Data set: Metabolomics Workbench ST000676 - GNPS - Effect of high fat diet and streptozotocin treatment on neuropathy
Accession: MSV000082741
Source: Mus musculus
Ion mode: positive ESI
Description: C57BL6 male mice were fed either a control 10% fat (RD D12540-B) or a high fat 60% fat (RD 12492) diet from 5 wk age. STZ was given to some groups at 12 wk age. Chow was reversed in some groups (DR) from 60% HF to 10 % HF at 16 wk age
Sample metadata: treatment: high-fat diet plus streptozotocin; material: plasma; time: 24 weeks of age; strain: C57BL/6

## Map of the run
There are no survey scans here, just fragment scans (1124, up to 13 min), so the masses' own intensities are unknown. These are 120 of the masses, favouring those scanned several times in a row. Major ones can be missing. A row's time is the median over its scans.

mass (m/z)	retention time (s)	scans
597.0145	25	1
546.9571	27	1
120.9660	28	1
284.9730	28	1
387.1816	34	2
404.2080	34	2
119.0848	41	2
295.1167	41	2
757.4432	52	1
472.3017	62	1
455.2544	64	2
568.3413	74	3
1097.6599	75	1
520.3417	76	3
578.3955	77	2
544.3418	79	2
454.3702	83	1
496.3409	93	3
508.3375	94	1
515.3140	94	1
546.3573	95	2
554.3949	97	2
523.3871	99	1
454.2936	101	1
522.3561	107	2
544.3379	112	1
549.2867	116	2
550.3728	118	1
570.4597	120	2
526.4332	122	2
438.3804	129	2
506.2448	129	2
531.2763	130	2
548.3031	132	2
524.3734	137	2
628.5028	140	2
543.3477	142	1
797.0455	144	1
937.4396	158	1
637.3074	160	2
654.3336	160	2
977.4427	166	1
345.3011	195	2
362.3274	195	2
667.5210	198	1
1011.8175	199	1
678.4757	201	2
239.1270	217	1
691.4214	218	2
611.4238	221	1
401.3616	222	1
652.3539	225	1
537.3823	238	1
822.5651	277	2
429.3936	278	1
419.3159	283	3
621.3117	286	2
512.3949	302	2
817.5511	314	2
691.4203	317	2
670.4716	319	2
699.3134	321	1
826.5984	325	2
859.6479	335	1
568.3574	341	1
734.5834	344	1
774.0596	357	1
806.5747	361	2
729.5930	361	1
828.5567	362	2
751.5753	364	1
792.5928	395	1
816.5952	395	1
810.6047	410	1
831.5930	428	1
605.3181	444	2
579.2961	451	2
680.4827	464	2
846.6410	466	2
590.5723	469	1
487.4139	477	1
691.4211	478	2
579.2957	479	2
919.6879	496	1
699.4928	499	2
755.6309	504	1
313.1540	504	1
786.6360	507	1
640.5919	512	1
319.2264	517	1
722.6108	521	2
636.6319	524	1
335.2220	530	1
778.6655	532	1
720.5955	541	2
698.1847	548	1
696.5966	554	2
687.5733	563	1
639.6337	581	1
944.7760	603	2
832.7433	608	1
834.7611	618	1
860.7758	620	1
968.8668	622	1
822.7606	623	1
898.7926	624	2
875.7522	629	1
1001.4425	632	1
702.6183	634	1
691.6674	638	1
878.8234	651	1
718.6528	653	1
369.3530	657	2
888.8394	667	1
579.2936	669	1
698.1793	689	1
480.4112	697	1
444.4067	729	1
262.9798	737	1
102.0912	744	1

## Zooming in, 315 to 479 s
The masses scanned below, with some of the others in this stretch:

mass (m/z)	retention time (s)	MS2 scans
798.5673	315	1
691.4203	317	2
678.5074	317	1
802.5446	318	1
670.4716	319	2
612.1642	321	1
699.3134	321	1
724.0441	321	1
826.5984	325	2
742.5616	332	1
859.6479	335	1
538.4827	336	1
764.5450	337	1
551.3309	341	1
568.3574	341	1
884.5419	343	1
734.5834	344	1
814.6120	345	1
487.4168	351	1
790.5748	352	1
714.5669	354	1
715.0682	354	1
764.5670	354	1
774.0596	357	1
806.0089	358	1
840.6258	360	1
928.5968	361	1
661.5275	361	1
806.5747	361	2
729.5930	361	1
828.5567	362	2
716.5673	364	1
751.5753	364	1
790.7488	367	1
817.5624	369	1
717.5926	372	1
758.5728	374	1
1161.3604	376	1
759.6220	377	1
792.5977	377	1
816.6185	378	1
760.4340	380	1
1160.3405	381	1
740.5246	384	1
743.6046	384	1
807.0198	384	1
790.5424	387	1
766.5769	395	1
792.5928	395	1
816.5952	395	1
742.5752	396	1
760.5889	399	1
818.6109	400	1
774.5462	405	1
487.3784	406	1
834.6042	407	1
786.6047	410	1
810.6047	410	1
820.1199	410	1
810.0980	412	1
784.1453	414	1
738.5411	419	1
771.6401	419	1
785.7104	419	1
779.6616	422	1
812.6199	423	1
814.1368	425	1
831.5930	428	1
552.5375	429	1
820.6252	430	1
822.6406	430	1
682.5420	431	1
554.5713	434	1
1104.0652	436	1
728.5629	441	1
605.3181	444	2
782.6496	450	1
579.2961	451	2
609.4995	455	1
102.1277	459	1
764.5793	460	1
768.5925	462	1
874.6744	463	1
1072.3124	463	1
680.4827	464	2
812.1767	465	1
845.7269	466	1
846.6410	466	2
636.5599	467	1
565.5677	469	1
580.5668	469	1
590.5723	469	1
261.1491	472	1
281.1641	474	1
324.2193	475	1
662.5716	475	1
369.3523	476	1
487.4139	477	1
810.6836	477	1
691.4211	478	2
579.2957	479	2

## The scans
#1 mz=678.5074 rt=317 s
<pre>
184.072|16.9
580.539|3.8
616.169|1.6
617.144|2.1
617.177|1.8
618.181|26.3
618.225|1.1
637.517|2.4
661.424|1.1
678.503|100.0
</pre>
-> Lipid: PC 28:0 (C36H72NO8P, [M+H]+).
Peak assignments:
  678.503: C36H73NO8P+ (precursor)
  184.072: C5H15NO4P+

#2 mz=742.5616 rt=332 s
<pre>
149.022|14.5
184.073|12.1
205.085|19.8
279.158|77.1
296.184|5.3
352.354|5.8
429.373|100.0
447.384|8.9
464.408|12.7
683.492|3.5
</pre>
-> Candidate ion formulas, none certain: C45H76NO7+ 0.12.

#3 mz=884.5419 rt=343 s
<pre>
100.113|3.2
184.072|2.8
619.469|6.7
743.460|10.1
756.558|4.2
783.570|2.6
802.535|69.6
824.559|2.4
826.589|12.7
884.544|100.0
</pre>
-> Likely the lipid PS 42:7 (C48H80NO10P, [M+Na]+). Another ion of the same compound would help confirm this. Confidence 0.82.

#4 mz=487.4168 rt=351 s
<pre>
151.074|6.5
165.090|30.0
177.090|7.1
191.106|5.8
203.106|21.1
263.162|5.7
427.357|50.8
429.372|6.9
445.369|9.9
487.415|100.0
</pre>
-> Tentative composition C32H55O3+. Confidence 0.80. Class: Prenol lipids.
Structure candidates for C32H54O3 [M+H]+, most likely first:
  C=CCOCc1c(O)c(C)c(C)c2c1CCC(C)(CCCC(C)CCCC(C)CCCC(C)C)O2, p=0.21
  Cc1c(C)c2c(c(C)c1OCC1CO1)CCC(C)(CCCC(C)CCCC(C)CCCC(C)C)O2, p=0.19
  Cc1c(C)c2c(c(C)c1O)CC(CC1CO1)C(C)(CCCC(C)CCCC(C)CCCC(C)C)O2, p=0.08
  Cc1c(C)c2c(c(C)c1O)CC(OC1CC1)C(C)(CCCC(C)CCCC(C)CCCC(C)C)O2, p=0.06
  none of these, p=0.46
Peak assignments:
  487.415: C32H55O3+ (precursor)
  445.369: C29H49O3+ loss of C3H6
  429.372: C29H49O2+ loss of C3H6O
  427.357: C29H47O2+ loss of C3H8O
  263.162: C16H23O3+
  203.106: C13H15O2+
  191.106: C12H15O2+
  177.090: C11H13O2+
  165.090: C10H13O2+
  151.074: C9H11O2+

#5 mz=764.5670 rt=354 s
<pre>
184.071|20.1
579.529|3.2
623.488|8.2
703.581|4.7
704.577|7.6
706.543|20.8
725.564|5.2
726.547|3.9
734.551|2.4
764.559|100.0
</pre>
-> Tentative composition C44H79NO7P+. This scan alone may not settle the call.

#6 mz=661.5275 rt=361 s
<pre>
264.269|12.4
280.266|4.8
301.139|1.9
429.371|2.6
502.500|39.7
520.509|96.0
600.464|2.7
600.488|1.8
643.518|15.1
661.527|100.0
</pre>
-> Likely the lipid PE-Cer 34:1;O2 (C36H73N2O6P, [M+H]+). Confidence 0.73.
Peak assignments:
  661.527: C36H74N2O6P+ (precursor)
  643.518: C36H72N2O5P+ loss of H2O
  520.509: C34H66NO2+
  502.500: C34H64NO+
  264.269: C18H34N+

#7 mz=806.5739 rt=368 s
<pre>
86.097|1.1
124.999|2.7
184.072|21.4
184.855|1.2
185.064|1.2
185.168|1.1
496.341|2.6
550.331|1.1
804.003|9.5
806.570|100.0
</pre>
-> PC 38:6, C46H80NO8P, [M+H]+; phosphatidylcholine by its class-specific fragments.
Peak assignments:
  806.570: C46H81NO8P+ (precursor)
  184.072: C5H15NO4P+
  124.999: C2H6O4P+
  86.097: C5H12N+

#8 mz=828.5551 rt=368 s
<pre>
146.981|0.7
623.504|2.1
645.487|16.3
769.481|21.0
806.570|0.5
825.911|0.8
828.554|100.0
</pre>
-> Elutes with scan 7, and the two masses fit one molecule, C46H80NO8P, as [M+H]+ there and [M+Na]+ here. The ion is then C46H80NNaO8P+.
Peak assignments:
  828.554: C46H80NNaO8P+ (precursor)
  769.481: C43H71NaO8P+ loss of C3H9N

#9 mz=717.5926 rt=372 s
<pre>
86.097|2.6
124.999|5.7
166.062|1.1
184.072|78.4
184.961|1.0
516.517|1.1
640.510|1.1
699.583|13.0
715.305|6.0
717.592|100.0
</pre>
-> [M+H]+ of SM 35:1;O2, C40H81N2O6P (rule-based lipid annotation).
Peak assignments:
  717.592: C40H82N2O6P+ (precursor)
  699.583: C40H80N2O5P+ loss of H2O
  184.072: C5H15NO4P+

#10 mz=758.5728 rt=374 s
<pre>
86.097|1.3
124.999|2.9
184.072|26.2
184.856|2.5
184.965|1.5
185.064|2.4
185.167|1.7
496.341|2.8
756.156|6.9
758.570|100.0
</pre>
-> Fragments are those of a phosphatidylcholine. Mass fits PC 34:2, C42H80NO8P, as [M+H]+.
Peak assignments:
  758.570: C42H81NO8P+ (precursor)
  496.341: C24H51NO7P+
  184.072: C5H15NO4P+
  124.999: C2H6O4P+
  86.097: C5H12N+

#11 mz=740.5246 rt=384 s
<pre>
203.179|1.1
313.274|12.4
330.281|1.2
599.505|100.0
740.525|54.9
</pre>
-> Ion formula C41H75NO8P+; adduct and structure open. Confidence 1.00. Class: Glycerophospholipids.
Peak assignments:
  740.525: C41H75NO8P+ (precursor)
  599.505: C39H67O4+
  313.274: C19H37O3+

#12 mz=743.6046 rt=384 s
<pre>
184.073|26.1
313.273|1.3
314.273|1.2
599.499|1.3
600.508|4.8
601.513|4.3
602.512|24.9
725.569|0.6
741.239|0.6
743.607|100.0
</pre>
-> [M+H]+ of SM 37:2;O2, C42H83N2O6P (rule-based lipid annotation).
Peak assignments:
  743.607: C42H84N2O6P+ (precursor)
  600.508: C35H71NO4P+
  313.273: C19H37O3+
  184.073: C5H15NO4P+

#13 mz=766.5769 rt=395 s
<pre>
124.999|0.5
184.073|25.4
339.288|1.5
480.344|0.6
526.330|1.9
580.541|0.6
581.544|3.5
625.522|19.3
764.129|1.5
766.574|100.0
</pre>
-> [M+H]+ of PC O-36:5, C44H80NO7P (rule-based lipid annotation).
Peak assignments:
  766.574: C44H81NO7P+ (precursor)
  625.522: C41H69O4+
  526.330: C28H49NO6P+
  339.288: C21H39O3+
  184.073: C5H15NO4P+

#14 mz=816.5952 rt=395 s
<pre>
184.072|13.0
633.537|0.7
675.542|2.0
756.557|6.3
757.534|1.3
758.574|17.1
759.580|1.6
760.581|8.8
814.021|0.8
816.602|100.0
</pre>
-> Level 3: PC O-40:8 | C48H82NO7P | [M+H]+. Sum composition; the individual chains are not resolved.
Peak assignments:
  184.072: C5H15NO4P+

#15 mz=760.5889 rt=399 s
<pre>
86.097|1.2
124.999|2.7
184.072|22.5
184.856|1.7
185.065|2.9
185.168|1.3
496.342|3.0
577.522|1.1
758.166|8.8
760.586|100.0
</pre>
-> phosphatidylcholine; PC 34:1; C42H82NO8P; [M+H]+.
Peak assignments:
  760.586: C42H83NO8P+ (precursor)
  496.342: C24H51NO7P+
  184.072: C5H15NO4P+
  124.999: C2H6O4P+
  86.097: C5H12N+

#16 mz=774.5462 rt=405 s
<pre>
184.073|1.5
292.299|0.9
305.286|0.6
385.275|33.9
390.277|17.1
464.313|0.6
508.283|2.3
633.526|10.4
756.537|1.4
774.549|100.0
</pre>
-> [M+H]+ of PE O-40:8, C45H76NO7P; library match, given at the level the spectrum supports.
Peak assignments:
  774.549: C45H77NO7P+ (precursor)
  756.537: C45H75NO6P+ loss of H2O
  633.526: C43H69O3+
  508.283: C27H43NO6P+
  385.275: C25H37O3+
  305.286: C21H37O+
  292.299: C20H38N+
  184.073: C5H15NO4P+

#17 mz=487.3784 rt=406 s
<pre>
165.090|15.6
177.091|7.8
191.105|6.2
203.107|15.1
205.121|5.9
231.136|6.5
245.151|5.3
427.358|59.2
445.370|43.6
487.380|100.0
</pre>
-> Ion formula C31H51O4+; adduct and structure open. Confidence 1.00.
Peak assignments:
  487.380: C31H51O4+ (precursor)
  445.370: C29H49O3+ loss of C2H2O
  427.358: C29H47O2+ loss of C2H4O2
  245.151: C16H21O2+
  231.136: C15H19O2+
  205.121: C13H17O2+
  203.107: C13H15O2+
  191.105: C12H15O2+
  177.091: C11H13O2+
  165.090: C10H13O2+

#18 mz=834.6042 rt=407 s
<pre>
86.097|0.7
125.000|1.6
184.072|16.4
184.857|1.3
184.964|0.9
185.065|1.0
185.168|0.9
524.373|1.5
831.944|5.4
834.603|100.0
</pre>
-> PC 40:6, C48H84NO8P, [M+H]+; phosphatidylcholine by its class-specific fragments.
Peak assignments:
  834.603: C48H85NO8P+ (precursor)
  184.072: C5H15NO4P+
  125.000: C2H6O4P+
  86.097: C5H12N+

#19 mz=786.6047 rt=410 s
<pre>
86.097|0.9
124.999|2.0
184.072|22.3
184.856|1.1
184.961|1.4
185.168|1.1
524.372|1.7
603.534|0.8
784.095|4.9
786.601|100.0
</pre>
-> Level 3: PC 36:2 | C44H84NO8P | [M+H]+.
Peak assignments:
  786.601: C44H85NO8P+ (precursor)
  524.372: C26H55NO7P+
  184.072: C5H15NO4P+
  124.999: C2H6O4P+
  86.097: C5H12N+

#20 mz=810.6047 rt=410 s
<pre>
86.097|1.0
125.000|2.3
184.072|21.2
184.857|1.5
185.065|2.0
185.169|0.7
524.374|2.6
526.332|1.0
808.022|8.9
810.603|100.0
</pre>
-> PC 38:4, C46H84NO8P, [M+H]+; phosphatidylcholine by its class-specific fragments. Sum composition; the individual chains are not resolved.
Peak assignments:
  810.603: C46H85NO8P+ (precursor)
  524.374: C26H55NO7P+
  184.072: C5H15NO4P+
  125.000: C2H6O4P+
  86.097: C5H12N+

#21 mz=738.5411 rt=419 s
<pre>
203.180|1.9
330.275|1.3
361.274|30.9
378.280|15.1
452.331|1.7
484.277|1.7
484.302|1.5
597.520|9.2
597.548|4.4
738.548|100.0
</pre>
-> C42H77NO7P+; most likely C42H76NO7P as [M+H]+. No structure assigned. Confidence 0.96. Class: Glycerophospholipids.
Peak assignments:
  738.548: C42H77NO7P+ (precursor)
  597.520: C40H69O3+
  484.277: C25H43NO6P+
  452.331: C26H47NO3P+
  378.280: C26H36NO+
  361.274: C23H37O3+
  203.180: C15H23+

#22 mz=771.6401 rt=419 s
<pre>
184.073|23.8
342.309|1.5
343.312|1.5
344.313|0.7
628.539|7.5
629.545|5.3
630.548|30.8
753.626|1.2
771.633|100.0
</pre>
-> Fragments are those of a sphingomyelin. Mass fits SM 39:2;O2, C44H87N2O6P, as [M+H]+.
Peak assignments:
  771.633: C44H88N2O6P+ (precursor)
  628.539: C37H75NO4P+
  184.073: C5H15NO4P+

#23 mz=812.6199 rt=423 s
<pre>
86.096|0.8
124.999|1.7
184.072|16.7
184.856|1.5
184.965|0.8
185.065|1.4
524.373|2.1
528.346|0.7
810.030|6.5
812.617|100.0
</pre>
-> Fragments are those of a phosphatidylcholine. Mass fits PC 38:3, C46H86NO8P, as [M+H]+. Sum composition; the individual chains are not resolved.
Peak assignments:
  812.617: C46H87NO8P+ (precursor)
  528.346: C28H51NO6P+
  524.373: C26H55NO7P+
  184.072: C5H15NO4P+
  124.999: C2H6O4P+
  86.096: C5H12N+

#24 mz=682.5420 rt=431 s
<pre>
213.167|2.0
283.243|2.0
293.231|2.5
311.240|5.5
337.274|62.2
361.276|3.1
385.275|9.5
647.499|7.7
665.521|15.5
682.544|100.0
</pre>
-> The fragments point to diacylglycerol: DG 18:2_22:6, C43H68O5, [M+NH4]+.
Peak assignments:
  682.544: C43H72NO5+ (precursor)
  647.499: C43H67O4+ loss of H2O + NH3
  385.275: C25H37O3+
  337.274: C21H37O3+
  293.231: C15H33O5+

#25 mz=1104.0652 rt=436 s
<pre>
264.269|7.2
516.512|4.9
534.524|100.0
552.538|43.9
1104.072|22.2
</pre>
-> Tentative composition C70H139N2O6+. Some main peaks are unassigned, so the spectrum may be mixed.

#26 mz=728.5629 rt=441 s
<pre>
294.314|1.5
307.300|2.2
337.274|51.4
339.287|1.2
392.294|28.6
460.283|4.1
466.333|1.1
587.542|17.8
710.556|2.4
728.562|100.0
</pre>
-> Tentatively the lipid PE O-36:3 (C41H78NO7P, [M+H]+). Confidence 0.52.
Peak assignments:
  728.562: C41H79NO7P+ (precursor)
  587.542: C39H71O3+
  460.283: C23H43NO6P+
  337.274: C21H37O3+
  307.300: C21H39O+

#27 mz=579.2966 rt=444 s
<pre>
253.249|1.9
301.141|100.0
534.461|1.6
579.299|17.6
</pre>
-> Tentative composition C32H44NaO8+. This scan alone may not settle the call. Confidence 0.70.

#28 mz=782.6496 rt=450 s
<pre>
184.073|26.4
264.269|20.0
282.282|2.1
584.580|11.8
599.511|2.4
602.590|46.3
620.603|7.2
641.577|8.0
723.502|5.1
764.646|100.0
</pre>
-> Ion formula C46H88NO8+; adduct and structure open. This scan alone may not settle the call.

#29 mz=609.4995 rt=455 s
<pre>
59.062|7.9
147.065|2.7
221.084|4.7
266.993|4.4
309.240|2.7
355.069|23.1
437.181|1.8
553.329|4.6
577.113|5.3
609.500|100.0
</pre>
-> Likely siloxane background ion. This scan alone may not settle the call. Confidence 0.93.

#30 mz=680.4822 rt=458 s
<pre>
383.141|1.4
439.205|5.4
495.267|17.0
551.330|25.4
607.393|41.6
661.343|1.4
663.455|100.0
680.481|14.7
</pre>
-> [M+NH4]+ of C42H63O4P; best candidate, uncertain: Tris(2,4-di-tert-butylphenyl)phosphate, CC(C)(C)c1ccc(OP(=O)(Oc2ccc(C(C)(C)C)cc2C(C)(C)C)Oc2ccc(C(C)(C)C)cc2C(C)(C)C)c(C(C)(C)C)c1. Confidence 0.61. Class: Organic phosphoric acids and derivatives.
Structure candidates for C42H63O4P [M+NH4]+, most likely first:
  Tris(2,4-di-tert-butylphenyl)phosphate, CC(C)(C)c1ccc(OP(=O)(Oc2ccc(C(C)(C)C)cc2C(C)(C)C)Oc2ccc(C(C)(C)C)cc2C(C)(C)C)c(C(C)(C)C)c1, p=0.61
  tris(3,5-ditert-butylphenyl) phosphate, CC(C)(C)c1cc(OP(=O)(Oc2cc(C(C)(C)C)cc(C(C)(C)C)c2)Oc2cc(C(C)(C)C)cc(C(C)(C)C)c2)cc(C(C)(C)C)c1, p=0.04
  none of these, p=0.35
Peak assignments:
  680.481: C42H67NO4P+ (precursor)
  663.455: C42H64O4P+ loss of NH3
  607.393: C38H56O4P+ loss of C4H11N
  551.330: C34H48O4P+
  495.267: C30H40O4P+
  439.205: C26H32O4P+

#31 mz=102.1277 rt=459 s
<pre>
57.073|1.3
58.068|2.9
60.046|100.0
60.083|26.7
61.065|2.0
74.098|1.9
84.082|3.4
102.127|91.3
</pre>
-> Tentative composition C6H16N+. Some main peaks are unassigned, so the spectrum may be mixed.

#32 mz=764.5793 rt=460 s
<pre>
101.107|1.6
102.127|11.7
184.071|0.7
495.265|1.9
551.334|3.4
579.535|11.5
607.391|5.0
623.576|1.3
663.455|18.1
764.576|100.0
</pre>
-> Low-mass fragments fit 102.127 C6H16N+, 101.107 C5H13N2+.

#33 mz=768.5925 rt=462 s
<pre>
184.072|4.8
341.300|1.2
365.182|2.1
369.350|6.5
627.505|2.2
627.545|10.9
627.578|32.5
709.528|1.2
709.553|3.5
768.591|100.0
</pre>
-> Tentative composition C44H83NO7P+.

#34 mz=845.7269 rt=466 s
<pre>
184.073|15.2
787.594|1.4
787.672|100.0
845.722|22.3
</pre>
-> Likely the lipid HexCer 42:1;O3 (C48H93NO9, [M+NH4]+). This scan alone may not settle the call. Confidence 0.77.
Peak assignments:
  845.722: C48H97N2O9+ (precursor)
  787.672: C45H91N2O8+ loss of C3H6O

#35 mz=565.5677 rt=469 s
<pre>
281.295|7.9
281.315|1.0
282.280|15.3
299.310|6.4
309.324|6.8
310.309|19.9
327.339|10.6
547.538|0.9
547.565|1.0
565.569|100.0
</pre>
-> Likely N-[2-(hexadecanoylamino)ethyl]octadecanamide, CCCCCCCCCCCCCCCCCC(=O)NCCNC(=O)CCCCCCCCCCCCCCC or a close isomer (C36H72N2O2, [M+H]+). Confidence 0.73. Class: Fatty Acyls.
Peak assignments:
  565.569: C36H73N2O2+ (precursor)
  327.339: C20H43N2O+
  310.309: C20H40NO+
  309.324: C20H41N2+
  282.280: C18H36NO+
  281.295: C18H37N2+

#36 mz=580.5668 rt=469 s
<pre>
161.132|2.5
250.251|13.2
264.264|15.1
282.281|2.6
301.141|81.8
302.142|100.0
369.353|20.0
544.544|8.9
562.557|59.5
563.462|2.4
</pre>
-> Ion formula C37H74NO3+; adduct and structure open. Some main peaks are unassigned, so the spectrum may be mixed.

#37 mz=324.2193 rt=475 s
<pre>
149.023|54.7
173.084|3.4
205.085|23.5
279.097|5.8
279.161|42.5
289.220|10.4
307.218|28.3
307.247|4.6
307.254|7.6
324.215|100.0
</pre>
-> Ion formula C18H30NO4+; adduct and structure open. This scan alone may not settle the call. Confidence 0.96.
Peak assignments:
  324.215: C18H30NO4+ (precursor)
  279.161: C16H23O4+ loss of C2H7N
  149.023: C8H5O3+

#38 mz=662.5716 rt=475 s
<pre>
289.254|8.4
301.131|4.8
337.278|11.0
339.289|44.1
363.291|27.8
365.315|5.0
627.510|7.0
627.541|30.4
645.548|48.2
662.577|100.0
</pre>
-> Ion formula C41H76NO5+; adduct and structure open. Confidence 0.99.
Peak assignments:
  662.577: C41H76NO5+ (precursor)
  645.548: C41H73O5+ loss of NH3
  339.289: C21H39O3+
  289.254: C20H33O+

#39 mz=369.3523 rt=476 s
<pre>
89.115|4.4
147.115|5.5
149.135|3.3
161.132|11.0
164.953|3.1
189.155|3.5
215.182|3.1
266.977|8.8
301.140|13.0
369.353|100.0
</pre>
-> Tentative composition C27H45+. May be an in-source fragment.

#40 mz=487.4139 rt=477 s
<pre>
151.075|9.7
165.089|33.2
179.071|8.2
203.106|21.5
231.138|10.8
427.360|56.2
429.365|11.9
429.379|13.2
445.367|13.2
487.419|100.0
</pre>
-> Precursor loses C3H6 to 445.367.

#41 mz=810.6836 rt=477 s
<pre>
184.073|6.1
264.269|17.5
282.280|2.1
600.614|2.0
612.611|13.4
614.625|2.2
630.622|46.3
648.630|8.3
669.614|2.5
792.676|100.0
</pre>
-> Tentatively the lipid HexCer 42:2;O2 (C48H91NO8, [M+H]+). Confidence 0.55.
Peak assignments:
  792.676: C48H90NO7+ loss of H2O
  648.630: C42H82NO3+
  630.622: C42H80NO2+
  612.611: C42H78NO+
  264.269: C18H34N+

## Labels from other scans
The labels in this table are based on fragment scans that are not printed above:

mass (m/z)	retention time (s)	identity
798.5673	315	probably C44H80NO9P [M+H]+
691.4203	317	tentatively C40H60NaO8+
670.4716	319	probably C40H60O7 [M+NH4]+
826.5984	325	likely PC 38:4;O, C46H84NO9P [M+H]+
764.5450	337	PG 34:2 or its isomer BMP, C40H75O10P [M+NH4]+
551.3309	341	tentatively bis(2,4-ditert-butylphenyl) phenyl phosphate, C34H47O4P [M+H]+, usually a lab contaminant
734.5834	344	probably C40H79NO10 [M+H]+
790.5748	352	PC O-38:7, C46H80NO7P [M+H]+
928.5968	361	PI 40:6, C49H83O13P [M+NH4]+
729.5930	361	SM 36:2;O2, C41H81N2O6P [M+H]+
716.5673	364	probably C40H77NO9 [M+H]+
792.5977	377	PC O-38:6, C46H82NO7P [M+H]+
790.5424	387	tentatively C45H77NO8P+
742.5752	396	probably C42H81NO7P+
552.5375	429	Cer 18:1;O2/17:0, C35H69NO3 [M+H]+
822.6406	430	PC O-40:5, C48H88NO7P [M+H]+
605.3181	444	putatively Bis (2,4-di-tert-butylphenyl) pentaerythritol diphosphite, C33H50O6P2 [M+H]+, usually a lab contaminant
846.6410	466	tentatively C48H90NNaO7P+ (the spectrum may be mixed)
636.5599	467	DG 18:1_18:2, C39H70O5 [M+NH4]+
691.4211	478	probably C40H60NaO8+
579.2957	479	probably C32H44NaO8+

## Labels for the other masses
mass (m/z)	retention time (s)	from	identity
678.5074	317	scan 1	PC 28:0, C36H72NO8P [M+H]+
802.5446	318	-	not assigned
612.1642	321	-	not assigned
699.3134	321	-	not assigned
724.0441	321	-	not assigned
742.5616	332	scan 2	not assigned
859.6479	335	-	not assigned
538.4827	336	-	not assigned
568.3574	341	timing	probably [M+NH4]+ of the molecule that gives 551.3309 (tentatively bis(2,4-ditert-butylphenyl) phenyl phosphate), usually a lab contaminant
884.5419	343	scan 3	likely PS 42:7, C48H80NO10P [M+Na]+
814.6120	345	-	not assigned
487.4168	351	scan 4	tentatively C32H55O3+
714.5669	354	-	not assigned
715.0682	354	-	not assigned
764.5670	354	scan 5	tentatively C44H79NO7P+
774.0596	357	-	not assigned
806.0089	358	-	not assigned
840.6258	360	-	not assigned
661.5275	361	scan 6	likely PE-Cer 34:1;O2, C36H73N2O6P [M+H]+
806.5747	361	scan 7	PC 38:6, C46H80NO8P [M+H]+
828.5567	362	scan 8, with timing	probably [M+Na]+ of the molecule that gives 806.5747 (PC 38:6)
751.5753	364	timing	probably [M+Na]+ of the molecule that gives 729.5930 (SM 36:2;O2)
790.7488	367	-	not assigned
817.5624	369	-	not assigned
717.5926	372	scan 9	SM 35:1;O2, C40H81N2O6P [M+H]+
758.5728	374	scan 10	PC 34:2, C42H80NO8P [M+H]+
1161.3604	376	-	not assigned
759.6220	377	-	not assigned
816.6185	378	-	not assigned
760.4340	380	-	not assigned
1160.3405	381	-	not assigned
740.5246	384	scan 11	C41H75NO8P+
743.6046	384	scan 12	SM 37:2;O2, C42H83N2O6P [M+H]+
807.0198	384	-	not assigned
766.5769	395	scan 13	PC O-36:5, C44H80NO7P [M+H]+
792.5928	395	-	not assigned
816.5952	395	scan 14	PC O-40:8, C48H82NO7P [M+H]+
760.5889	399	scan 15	PC 34:1, C42H82NO8P [M+H]+
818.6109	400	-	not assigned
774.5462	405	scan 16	putatively PE O-40:8, C45H76NO7P [M+H]+
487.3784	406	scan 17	C31H51O4+
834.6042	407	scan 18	PC 40:6, C48H84NO8P [M+H]+
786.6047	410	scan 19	PC 36:2, C44H84NO8P [M+H]+
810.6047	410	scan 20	PC 38:4, C46H84NO8P [M+H]+
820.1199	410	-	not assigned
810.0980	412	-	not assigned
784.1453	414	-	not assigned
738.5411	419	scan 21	probably C42H76NO7P [M+H]+
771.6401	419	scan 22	SM 39:2;O2, C44H87N2O6P [M+H]+
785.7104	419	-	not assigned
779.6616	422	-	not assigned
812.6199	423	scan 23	PC 38:3, C46H86NO8P [M+H]+
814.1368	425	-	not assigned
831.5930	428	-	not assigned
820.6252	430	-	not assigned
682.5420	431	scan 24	DG 18:2_22:6, C43H68O5 [M+NH4]+
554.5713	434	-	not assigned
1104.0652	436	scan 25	tentatively C70H139N2O6+ (the spectrum may be mixed)
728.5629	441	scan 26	tentatively PE O-36:3, C41H78NO7P [M+H]+
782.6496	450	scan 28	probably C46H88NO8+
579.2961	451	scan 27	tentatively C32H44NaO8+
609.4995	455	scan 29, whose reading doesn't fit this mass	not assigned
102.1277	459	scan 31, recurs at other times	tentatively C6H16N+ (the spectrum may be mixed) (perhaps background, or a peak's tail)
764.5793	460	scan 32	not assigned
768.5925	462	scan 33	tentatively C44H83NO7P+
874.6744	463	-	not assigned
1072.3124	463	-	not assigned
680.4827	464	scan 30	tentatively Tris(2,4-di-tert-butylphenyl)phosphate, C42H63O4P [M+NH4]+, usually a lab contaminant
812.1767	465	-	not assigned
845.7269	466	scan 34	likely HexCer 42:1;O3, C48H93NO9 [M+NH4]+
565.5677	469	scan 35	likely N-[2-(hexadecanoylamino)ethyl]octadecanamide or an isomer, C36H72N2O2 [M+H]+, usually a lab contaminant
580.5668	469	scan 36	probably C37H74NO3+ (the spectrum may be mixed)
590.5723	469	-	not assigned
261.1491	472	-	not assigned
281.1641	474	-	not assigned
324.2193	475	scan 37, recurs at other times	probably C18H30NO4+ (perhaps background, or a peak's tail)
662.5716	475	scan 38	C41H76NO5+
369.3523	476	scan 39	tentatively C27H45+
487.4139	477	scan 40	not assigned
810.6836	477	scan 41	tentatively HexCer 42:2;O2, C48H91NO8 [M+H]+

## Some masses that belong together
- At 341 s, 2 masses probably come from one molecule, tentatively bis(2,4-ditert-butylphenyl) phenyl phosphate (C34H47O4P), usually a lab contaminant: 551.3309 [M+H]+ and 568.3574 [M+NH4]+.
- At 361 s, 2 masses probably come from one molecule, PC 38:6 (C46H80NO8P): 806.5747 [M+H]+ and 828.5567 [M+Na]+.
- At 361 s, 2 masses probably come from one molecule, SM 36:2;O2 (C41H81N2O6P): 729.5930 [M+H]+ and 751.5753 [M+Na]+.